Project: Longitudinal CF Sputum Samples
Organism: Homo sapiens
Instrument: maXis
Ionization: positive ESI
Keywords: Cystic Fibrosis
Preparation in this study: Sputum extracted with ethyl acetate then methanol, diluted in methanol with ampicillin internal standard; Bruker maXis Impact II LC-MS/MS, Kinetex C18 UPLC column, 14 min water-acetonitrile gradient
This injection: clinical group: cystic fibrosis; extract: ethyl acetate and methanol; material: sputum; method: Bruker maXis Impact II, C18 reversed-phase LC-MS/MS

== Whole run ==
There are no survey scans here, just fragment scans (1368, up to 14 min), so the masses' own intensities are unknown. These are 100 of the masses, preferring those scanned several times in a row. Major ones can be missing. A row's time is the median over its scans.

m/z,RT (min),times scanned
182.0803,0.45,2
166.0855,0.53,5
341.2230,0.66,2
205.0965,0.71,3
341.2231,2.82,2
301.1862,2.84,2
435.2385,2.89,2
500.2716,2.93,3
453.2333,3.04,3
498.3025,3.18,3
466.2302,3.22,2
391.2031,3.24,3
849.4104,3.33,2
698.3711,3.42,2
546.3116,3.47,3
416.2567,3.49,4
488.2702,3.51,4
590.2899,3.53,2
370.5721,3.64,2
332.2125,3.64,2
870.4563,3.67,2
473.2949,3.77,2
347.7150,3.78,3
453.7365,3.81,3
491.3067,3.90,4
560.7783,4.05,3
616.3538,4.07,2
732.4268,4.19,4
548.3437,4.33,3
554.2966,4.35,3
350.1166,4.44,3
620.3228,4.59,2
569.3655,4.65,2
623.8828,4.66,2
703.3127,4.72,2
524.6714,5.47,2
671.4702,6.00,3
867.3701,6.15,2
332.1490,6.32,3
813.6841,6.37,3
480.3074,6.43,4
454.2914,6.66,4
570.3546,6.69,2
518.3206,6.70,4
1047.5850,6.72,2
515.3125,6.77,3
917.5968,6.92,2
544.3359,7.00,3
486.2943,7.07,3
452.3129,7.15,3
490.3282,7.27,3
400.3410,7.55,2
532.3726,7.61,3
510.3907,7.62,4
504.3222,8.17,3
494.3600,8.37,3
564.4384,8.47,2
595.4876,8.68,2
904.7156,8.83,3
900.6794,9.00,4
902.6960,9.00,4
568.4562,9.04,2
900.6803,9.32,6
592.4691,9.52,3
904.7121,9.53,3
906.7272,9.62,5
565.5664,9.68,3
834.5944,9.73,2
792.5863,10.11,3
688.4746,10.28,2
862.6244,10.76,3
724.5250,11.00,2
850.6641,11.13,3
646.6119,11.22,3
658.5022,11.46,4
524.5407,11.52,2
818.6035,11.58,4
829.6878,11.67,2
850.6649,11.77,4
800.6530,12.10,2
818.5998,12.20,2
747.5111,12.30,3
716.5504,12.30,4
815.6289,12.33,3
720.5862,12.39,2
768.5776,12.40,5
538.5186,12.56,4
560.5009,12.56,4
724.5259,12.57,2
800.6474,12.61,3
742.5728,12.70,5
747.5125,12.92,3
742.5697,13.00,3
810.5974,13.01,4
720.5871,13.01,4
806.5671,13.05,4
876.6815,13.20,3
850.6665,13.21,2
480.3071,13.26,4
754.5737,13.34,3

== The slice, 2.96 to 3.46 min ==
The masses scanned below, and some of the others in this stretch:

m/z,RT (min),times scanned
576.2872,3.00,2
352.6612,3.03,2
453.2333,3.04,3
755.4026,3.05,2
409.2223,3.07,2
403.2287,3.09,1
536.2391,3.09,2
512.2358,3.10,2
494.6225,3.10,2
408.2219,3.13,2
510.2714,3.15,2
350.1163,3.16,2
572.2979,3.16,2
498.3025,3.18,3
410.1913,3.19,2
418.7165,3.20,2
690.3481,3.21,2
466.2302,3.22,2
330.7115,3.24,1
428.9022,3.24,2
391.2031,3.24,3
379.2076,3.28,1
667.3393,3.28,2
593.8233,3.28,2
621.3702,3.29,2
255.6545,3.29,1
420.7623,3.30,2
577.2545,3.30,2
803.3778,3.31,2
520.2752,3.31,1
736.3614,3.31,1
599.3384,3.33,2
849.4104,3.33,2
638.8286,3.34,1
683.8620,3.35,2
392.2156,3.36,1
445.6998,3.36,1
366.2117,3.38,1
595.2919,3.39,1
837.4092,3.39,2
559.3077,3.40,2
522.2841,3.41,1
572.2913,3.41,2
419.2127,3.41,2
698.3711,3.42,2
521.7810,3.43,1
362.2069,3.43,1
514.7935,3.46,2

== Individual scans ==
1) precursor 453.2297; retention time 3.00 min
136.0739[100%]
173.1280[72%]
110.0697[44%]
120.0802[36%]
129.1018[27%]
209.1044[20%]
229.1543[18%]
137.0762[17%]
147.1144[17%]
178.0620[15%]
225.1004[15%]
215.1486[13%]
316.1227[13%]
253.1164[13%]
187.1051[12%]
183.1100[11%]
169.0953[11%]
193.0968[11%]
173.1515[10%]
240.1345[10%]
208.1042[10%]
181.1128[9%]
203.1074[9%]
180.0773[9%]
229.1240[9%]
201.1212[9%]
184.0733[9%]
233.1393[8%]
Likely formula C21H32N4O7 ([M+H]+, ion C21H33N4O7+). A better scan would help confirm this. (p = 0.74).
Ranked candidates for C21H32N4O7 [M+H]+:
CC(C)CC(NC(=O)C(N)CO)C(=O)NC(Cc1ccc(O)cc1)C(=O)NC(C)C(=O)O (0.12)
CCC(C)C(NC(=O)C(N)CO)C(=O)NC(Cc1ccc(O)cc1)C(=O)NC(C)C(=O)O (in silico) (0.03)
not listed (0.85)
Annotated peaks:
110.0697 C5H8N3+
120.0802 C8H10N+
129.1018 C6H13N2O+
169.0953 C8H13N2O2+
173.1280 C8H17N2O2+
178.0620 C10H10O3+•
193.0968 C10H13N2O2+
201.1212 C9H17N2O3+
209.1044 C11H15NO3+•
215.1486 C9H19N4O2+
225.1004 C14H13N2O+
229.1543 C11H21N2O3+
233.1393 C12H17N4O+
253.1164 C12H17N2O4+
316.1227 C13H20N2O7+•

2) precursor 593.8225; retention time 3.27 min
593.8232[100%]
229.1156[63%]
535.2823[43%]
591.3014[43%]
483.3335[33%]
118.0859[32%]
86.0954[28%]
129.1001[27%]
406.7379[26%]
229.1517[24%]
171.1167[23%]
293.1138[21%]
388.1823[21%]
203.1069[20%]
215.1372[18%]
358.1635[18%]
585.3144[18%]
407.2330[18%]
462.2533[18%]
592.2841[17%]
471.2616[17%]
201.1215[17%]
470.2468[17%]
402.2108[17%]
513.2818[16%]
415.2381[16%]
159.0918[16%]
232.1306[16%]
By mass alone: 171.1167 C13H15+, 118.0859 C5H12NO2+, 86.0954 C5H12N+. Often a marker: 86.0954 (leucine or isoleucine immonium); isomers are possible. No confident formula. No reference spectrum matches.

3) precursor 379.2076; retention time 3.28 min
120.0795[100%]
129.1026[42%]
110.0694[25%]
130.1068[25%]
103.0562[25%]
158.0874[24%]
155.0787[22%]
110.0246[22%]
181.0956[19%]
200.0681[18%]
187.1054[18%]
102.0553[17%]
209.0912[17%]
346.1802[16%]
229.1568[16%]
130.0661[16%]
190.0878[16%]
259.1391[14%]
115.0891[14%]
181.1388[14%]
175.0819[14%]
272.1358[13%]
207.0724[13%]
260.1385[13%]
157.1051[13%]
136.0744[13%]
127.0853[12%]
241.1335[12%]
Ion formula probably C17H27N6O4+. (p = 0.58).
Ranked candidates for C17H26N6O4 [M+H]+:
Gly-Phe-Arg, NCC(=O)NC(Cc1ccccc1)C(=O)NC(CCCN=C(N)N)C(=O)O (0.33)
Phe-Gly-Arg, NC(N)=NCCCC(NC(=O)CNC(=O)C(N)Cc1ccccc1)C(=O)O (0.06)
Phe-Arg-Gly, NC(N)=NCCCC(NC(=O)C(N)Cc1ccccc1)C(=O)NCC(=O)O (0.06)
Arg-Phe-Gly, NC(N)=NCCCC(N)C(=O)NC(Cc1ccccc1)C(=O)NCC(=O)O (0.04)
not listed (0.51)
Annotated peaks:
102.0553 C4H8NO2+
120.0795 C8H10N+
127.0853 C6H11N2O+
129.1026 C6H13N2O+
136.0744 C8H10NO+
155.0787 C5H9N5O+•
175.0819 C5H11N4O3+
181.0956 C9H13N2O2+ loss of C8H14N4O2
207.0724 C8H9N5O2+•
209.0912 C10H13N2O3+ loss of C7H14N4O
241.1335 C15H17N2O+ loss of C2H10N4O3
259.1391 C10H19N4O4+ loss of C7H8N2
260.1385 C14H18N3O2+ loss of C3H9N3O2

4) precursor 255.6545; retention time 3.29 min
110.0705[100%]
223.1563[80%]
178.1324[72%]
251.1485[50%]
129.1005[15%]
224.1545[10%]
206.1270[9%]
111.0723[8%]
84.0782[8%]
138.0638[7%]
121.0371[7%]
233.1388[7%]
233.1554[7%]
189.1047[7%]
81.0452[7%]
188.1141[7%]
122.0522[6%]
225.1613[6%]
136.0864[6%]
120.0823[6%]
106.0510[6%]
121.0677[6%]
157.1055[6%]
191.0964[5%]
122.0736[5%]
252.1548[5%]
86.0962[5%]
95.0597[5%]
No confident formula. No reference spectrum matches.

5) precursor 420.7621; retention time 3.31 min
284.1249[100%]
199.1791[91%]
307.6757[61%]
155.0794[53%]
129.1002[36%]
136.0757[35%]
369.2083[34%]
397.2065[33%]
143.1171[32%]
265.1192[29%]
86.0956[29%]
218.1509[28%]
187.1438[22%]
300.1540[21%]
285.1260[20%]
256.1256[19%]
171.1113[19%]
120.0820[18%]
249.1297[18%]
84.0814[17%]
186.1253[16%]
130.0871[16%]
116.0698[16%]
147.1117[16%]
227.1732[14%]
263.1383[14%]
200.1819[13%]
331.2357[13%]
By mass alone: 147.1117 C6H15N2O2+, 136.0757 C8H10NO+, 116.0698 C5H10NO2+, 86.0956 C5H12N+. Often a marker: 136.0757 (tyrosine immonium), 86.0956 (leucine or isoleucine immonium); isomers are possible. No confident formula. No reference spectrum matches.

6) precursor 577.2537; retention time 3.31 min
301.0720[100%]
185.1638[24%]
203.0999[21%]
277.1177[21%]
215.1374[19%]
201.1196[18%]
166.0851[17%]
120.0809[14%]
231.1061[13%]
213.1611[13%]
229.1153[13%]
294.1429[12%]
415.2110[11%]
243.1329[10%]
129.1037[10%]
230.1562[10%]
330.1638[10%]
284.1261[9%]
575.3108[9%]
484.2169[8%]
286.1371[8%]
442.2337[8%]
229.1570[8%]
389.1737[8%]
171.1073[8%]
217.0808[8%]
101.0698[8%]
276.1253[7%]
By mass alone: 120.0809 C8H10N+, 101.0698 C4H9N2O+. No confident formula. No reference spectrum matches.

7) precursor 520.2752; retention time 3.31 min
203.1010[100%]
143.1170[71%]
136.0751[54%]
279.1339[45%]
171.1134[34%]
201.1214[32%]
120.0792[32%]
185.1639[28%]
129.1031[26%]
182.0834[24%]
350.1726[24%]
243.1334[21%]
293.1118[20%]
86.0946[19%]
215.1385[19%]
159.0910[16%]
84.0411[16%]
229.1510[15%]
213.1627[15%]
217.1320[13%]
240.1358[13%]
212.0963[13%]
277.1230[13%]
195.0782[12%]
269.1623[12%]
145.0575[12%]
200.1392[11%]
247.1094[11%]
Ion formula probably C25H38N5O7+. A better scan would help confirm this. (p = 0.76).
Annotated peaks:
120.0792 C8H10N+
136.0751 C8H10NO+
143.1170 C7H15N2O+
159.0910 C10H11N2+
182.0834 C12H10N2+•
185.1639 C10H21N2O+
201.1214 C9H17N2O3+
203.1010 C8H15N2O4+
213.1627 C16H21+
215.1385 C10H19N2O3+
217.1320 C13H17N2O+
240.1358 C16H18NO+
243.1334 C11H19N2O4+
247.1094 C18H15O+
269.1623 C17H21N2O+
279.1339 C14H19N2O4+
293.1118 C14H17N2O5+
350.1726 C22H24NO3+

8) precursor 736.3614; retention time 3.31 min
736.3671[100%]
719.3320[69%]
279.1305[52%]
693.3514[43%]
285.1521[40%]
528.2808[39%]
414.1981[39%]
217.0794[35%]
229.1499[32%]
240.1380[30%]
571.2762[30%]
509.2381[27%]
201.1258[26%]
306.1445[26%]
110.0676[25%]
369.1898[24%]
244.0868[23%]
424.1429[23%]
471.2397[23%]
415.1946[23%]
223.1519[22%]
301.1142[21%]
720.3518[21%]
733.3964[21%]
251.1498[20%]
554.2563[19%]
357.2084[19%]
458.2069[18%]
Precursor loses NH3 to 719.3320, HNCO to 693.3514. No confident formula. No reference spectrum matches.

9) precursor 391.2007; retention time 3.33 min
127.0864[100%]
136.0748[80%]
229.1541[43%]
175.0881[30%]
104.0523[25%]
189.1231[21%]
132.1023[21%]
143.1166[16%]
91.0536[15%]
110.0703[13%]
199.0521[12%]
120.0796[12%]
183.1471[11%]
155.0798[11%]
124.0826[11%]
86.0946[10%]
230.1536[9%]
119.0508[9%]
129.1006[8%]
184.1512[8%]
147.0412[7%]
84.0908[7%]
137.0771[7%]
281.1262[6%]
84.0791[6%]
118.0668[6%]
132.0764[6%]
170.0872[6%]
By mass alone: 127.0864 C6H11N2O+, 120.0796 C8H10N+, 91.0536 C7H7+. Often a marker: 91.0536 (benzyl or tropylium); isomers are possible. No confident formula. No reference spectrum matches.

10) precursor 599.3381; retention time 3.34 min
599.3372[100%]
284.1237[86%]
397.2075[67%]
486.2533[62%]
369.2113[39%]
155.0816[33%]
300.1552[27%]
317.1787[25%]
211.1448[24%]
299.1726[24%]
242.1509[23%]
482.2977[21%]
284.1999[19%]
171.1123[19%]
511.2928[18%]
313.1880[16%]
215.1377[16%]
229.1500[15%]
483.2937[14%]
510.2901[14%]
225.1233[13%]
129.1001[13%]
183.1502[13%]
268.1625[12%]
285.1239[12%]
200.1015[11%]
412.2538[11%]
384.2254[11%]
Likely formula C27H46N6O9 ([M+H]+, ion C27H47N6O9+). (p = 0.76).
Annotated peaks:
155.0816 C7H11N2O2+
171.1123 C8H15N2O2+
200.1015 C8H14N3O3+
215.1377 C10H19N2O3+
225.1233 C11H17N2O3+
284.1999 C19H26NO+
299.1726 C18H23N2O2+
313.1880 C19H25N2O2+
317.1787 C13H25N4O5+
397.2075 C18H29N4O6+
486.2533 C21H36N5O8+ loss of C6H11NO
510.2901 C24H40N5O7+ loss of C3H7NO2
599.3372 C27H47N6O9+ (precursor)

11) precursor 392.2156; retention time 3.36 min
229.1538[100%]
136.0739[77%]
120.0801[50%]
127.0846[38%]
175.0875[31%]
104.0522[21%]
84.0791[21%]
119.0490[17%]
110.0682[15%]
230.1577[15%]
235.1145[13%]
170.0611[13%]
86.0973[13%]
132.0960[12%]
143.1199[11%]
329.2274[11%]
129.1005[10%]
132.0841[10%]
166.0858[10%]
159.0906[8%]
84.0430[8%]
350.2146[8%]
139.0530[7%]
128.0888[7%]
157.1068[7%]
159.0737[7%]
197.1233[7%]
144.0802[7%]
Ion formula probably C20H30N3O5+. A better scan would help confirm this. (p = 0.71).
Annotated peaks:
84.0430 C4H6NO+
84.0791 C5H10N+
119.0490 C8H7O+
120.0801 C8H10N+
129.1005 C6H13N2O+
136.0739 C8H10NO+
139.0530 C11H7+
144.0802 C10H10N+
159.0906 C10H11N2+
166.0858 C9H12NO2+
229.1538 C11H21N2O3+ loss of C9H9NO2

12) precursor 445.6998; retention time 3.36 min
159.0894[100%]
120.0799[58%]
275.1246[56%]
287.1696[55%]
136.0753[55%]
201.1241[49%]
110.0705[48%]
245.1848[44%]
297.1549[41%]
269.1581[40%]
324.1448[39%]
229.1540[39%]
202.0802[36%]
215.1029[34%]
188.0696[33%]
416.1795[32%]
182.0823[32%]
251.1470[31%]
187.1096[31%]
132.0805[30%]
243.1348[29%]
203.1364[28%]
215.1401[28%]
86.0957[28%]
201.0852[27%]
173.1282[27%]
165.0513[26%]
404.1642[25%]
By mass alone: 136.0753 C8H10NO+, 132.0805 C9H10N+, 120.0799 C8H10N+, 86.0957 C5H12N+. Often a marker: 136.0753 (tyrosine immonium), 120.0799 (phenylalanine immonium), 86.0957 (leucine or isoleucine immonium); isomers are possible. No confident formula. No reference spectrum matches.

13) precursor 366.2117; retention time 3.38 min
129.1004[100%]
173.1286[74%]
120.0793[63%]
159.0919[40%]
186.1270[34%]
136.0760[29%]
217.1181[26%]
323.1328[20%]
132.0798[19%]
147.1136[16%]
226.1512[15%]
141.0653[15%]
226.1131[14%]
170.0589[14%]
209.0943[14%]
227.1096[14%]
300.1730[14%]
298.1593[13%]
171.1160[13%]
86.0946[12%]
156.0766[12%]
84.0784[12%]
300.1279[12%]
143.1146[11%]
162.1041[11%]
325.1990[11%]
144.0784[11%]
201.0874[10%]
By mass alone: 132.0798 C9H10N+. No confident formula. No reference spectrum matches.

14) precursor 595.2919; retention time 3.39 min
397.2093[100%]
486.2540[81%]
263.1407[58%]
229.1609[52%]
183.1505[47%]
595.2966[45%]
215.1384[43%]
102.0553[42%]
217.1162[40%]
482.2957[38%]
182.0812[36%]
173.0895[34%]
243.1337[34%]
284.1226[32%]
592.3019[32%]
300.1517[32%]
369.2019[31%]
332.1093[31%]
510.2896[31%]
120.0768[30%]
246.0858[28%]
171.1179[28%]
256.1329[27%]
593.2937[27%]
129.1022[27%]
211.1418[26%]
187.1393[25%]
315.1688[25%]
By mass alone: 129.1022 C6H13N2O+, 102.0553 C4H8NO2+. No confident formula. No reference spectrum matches.

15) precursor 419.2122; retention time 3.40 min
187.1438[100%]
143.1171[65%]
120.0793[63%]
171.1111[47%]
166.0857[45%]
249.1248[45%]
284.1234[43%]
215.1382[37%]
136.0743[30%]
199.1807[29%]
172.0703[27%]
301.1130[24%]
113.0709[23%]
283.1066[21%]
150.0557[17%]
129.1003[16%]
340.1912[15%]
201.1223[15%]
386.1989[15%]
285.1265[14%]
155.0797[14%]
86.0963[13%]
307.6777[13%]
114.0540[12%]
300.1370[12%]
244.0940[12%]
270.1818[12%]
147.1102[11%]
By mass alone: 114.0540 C5H8NO2+, 113.0709 C5H9N2O+, 86.0963 C5H12N+. No confident formula. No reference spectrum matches.

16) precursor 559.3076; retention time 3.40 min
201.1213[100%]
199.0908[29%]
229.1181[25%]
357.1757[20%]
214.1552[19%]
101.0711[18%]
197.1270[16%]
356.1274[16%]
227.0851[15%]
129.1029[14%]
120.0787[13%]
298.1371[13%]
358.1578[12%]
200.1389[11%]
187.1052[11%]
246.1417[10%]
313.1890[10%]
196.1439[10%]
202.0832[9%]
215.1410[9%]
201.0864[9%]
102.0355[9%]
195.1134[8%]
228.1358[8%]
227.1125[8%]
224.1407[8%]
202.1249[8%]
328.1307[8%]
Ion formula probably C24H43N6O9+. A better scan would help confirm this. (p = 0.73).
Annotated peaks:
101.0711 C4H9N2O+
196.1439 C10H18N3O+
197.1270 C10H17N2O2+
199.0908 C5H15N2O6+
200.1389 C9H18N3O2+
201.1213 C9H17N2O3+
215.1410 C15H19O+
224.1407 C16H18N+
298.1371 C13H20N3O5+
357.1757 C15H25N4O6+
358.1578 C15H24N3O7+

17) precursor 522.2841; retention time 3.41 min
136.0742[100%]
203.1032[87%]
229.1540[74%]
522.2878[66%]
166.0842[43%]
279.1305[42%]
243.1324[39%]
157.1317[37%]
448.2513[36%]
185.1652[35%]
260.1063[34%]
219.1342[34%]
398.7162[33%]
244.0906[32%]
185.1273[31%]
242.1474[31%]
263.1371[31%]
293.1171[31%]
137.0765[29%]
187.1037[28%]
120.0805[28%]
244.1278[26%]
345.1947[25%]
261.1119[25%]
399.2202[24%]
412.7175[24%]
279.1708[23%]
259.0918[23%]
By mass alone: 120.0805 C8H10N+. Often a marker: 120.0805 (phenylalanine immonium); isomers are possible. No confident formula. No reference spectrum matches.

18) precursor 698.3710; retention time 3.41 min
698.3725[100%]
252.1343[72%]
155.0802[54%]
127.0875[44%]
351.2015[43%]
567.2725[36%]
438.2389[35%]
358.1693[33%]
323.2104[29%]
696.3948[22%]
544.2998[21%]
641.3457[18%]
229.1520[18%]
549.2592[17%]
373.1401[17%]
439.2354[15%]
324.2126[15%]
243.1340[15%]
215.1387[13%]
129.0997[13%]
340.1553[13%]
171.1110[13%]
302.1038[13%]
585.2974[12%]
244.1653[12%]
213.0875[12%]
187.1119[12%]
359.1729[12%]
Likely formula C31H51N7O11 ([M+H]+, ion C31H52N7O11+). (p = 0.71).
Annotated peaks:
155.0802 C7H11N2O2+
171.1110 C8H15N2O2+
187.1119 C13H15O+
213.0875 C10H9N6+
215.1387 C10H19N2O3+
323.2104 C21H27N2O+
438.2389 C18H36N3O9+
439.2354 C17H35N4O9+
544.2998 C29H42N3O7+ loss of C2H10N4O4
549.2592 C22H39N5O11+•
567.2725 C25H39N6O9+ loss of C6H13NO2
641.3457 C29H49N6O10+ loss of C2H3NO
698.3725 C31H52N7O11+ (precursor)

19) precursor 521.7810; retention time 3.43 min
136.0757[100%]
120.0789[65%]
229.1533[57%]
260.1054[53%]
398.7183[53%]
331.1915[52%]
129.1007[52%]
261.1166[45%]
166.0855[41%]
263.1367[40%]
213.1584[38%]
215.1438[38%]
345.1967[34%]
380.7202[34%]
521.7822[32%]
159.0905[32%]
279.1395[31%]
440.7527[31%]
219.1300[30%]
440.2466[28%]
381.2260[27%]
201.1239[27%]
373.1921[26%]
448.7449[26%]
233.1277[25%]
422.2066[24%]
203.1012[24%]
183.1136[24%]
By mass alone: 159.0905 C10H11N2+, 136.0757 C8H10NO+. Often a marker: 159.0905 (tryptophan immonium), 136.0757 (tyrosine immonium); isomers are possible. No confident formula. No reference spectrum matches.

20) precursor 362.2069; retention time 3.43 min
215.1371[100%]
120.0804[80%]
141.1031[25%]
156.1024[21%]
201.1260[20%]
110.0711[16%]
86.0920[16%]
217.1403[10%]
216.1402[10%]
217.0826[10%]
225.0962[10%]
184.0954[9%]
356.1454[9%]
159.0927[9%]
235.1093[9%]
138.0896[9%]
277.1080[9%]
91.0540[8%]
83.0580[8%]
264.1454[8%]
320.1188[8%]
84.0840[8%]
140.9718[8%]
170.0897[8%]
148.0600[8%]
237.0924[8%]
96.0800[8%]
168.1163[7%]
Likely formula C19H27N3O4 ([M+H]+, ion C19H28N3O4+). (p = 0.76).
Ranked candidates:
Phe-Pro-Val, CC(C)C(NC(=O)C1CCCN1C(=O)C(N)Cc1ccccc1)C(=O)O as [M+H]+ (0.20)
Phe-Ile-Thr, CCC(C)C(NC(=O)C(N)Cc1ccccc1)C(=O)NC(C(=O)O)C(C)O as [M+H-H2O]+ (0.09)
CCOC(=O)C(C)NC(=O)C1CCCN1C(=O)C(N)Cc1ccccc1 as [M+H]+ (in silico) (0.04)
not listed (0.67)
Annotated peaks:
91.0540 C7H7+
96.0800 C6H10N+
110.0711 C5H8N3+
120.0804 C8H10N+
138.0896 C8H12NO+
148.0600 C5H10NO4+
184.0954 C9H14NO3+ loss of C10H14N2O
201.1260 C14H17O+ loss of C5H11N3O3
215.1371 C10H19N2O3+ loss of C9H9NO
235.1093 C17H15O+

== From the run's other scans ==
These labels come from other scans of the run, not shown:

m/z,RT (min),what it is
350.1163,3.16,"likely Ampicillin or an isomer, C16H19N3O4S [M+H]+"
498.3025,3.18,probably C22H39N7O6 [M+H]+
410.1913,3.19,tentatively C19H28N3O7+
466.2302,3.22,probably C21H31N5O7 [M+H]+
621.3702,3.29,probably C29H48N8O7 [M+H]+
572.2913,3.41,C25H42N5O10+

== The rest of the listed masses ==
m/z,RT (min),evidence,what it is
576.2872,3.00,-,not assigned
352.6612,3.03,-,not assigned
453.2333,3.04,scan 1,probably C21H32N4O7 [M+H]+
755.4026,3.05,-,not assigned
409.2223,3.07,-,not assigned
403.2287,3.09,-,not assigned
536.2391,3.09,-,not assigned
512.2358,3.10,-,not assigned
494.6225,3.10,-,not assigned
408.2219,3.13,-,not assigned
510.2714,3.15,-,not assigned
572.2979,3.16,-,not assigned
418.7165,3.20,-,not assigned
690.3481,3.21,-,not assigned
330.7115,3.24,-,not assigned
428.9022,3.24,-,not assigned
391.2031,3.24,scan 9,not assigned
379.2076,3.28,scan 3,tentatively C17H27N6O4+
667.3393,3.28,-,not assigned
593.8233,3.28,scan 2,not assigned
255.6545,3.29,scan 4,not assigned
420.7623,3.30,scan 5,not assigned
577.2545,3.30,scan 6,not assigned
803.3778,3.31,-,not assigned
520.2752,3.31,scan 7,tentatively C25H38N5O7+
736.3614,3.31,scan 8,not assigned
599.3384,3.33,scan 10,probably C27H46N6O9 [M+H]+
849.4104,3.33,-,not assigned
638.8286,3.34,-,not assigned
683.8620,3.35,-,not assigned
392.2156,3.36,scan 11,tentatively C20H30N3O5+
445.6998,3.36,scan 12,not assigned
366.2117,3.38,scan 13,not assigned
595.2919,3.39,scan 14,not assigned
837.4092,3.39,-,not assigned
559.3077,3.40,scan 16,tentatively C24H43N6O9+
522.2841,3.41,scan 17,not assigned
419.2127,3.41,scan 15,not assigned
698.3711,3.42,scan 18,probably C31H51N7O11 [M+H]+
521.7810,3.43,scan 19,not assigned
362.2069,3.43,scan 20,probably C19H27N3O4 [M+H]+
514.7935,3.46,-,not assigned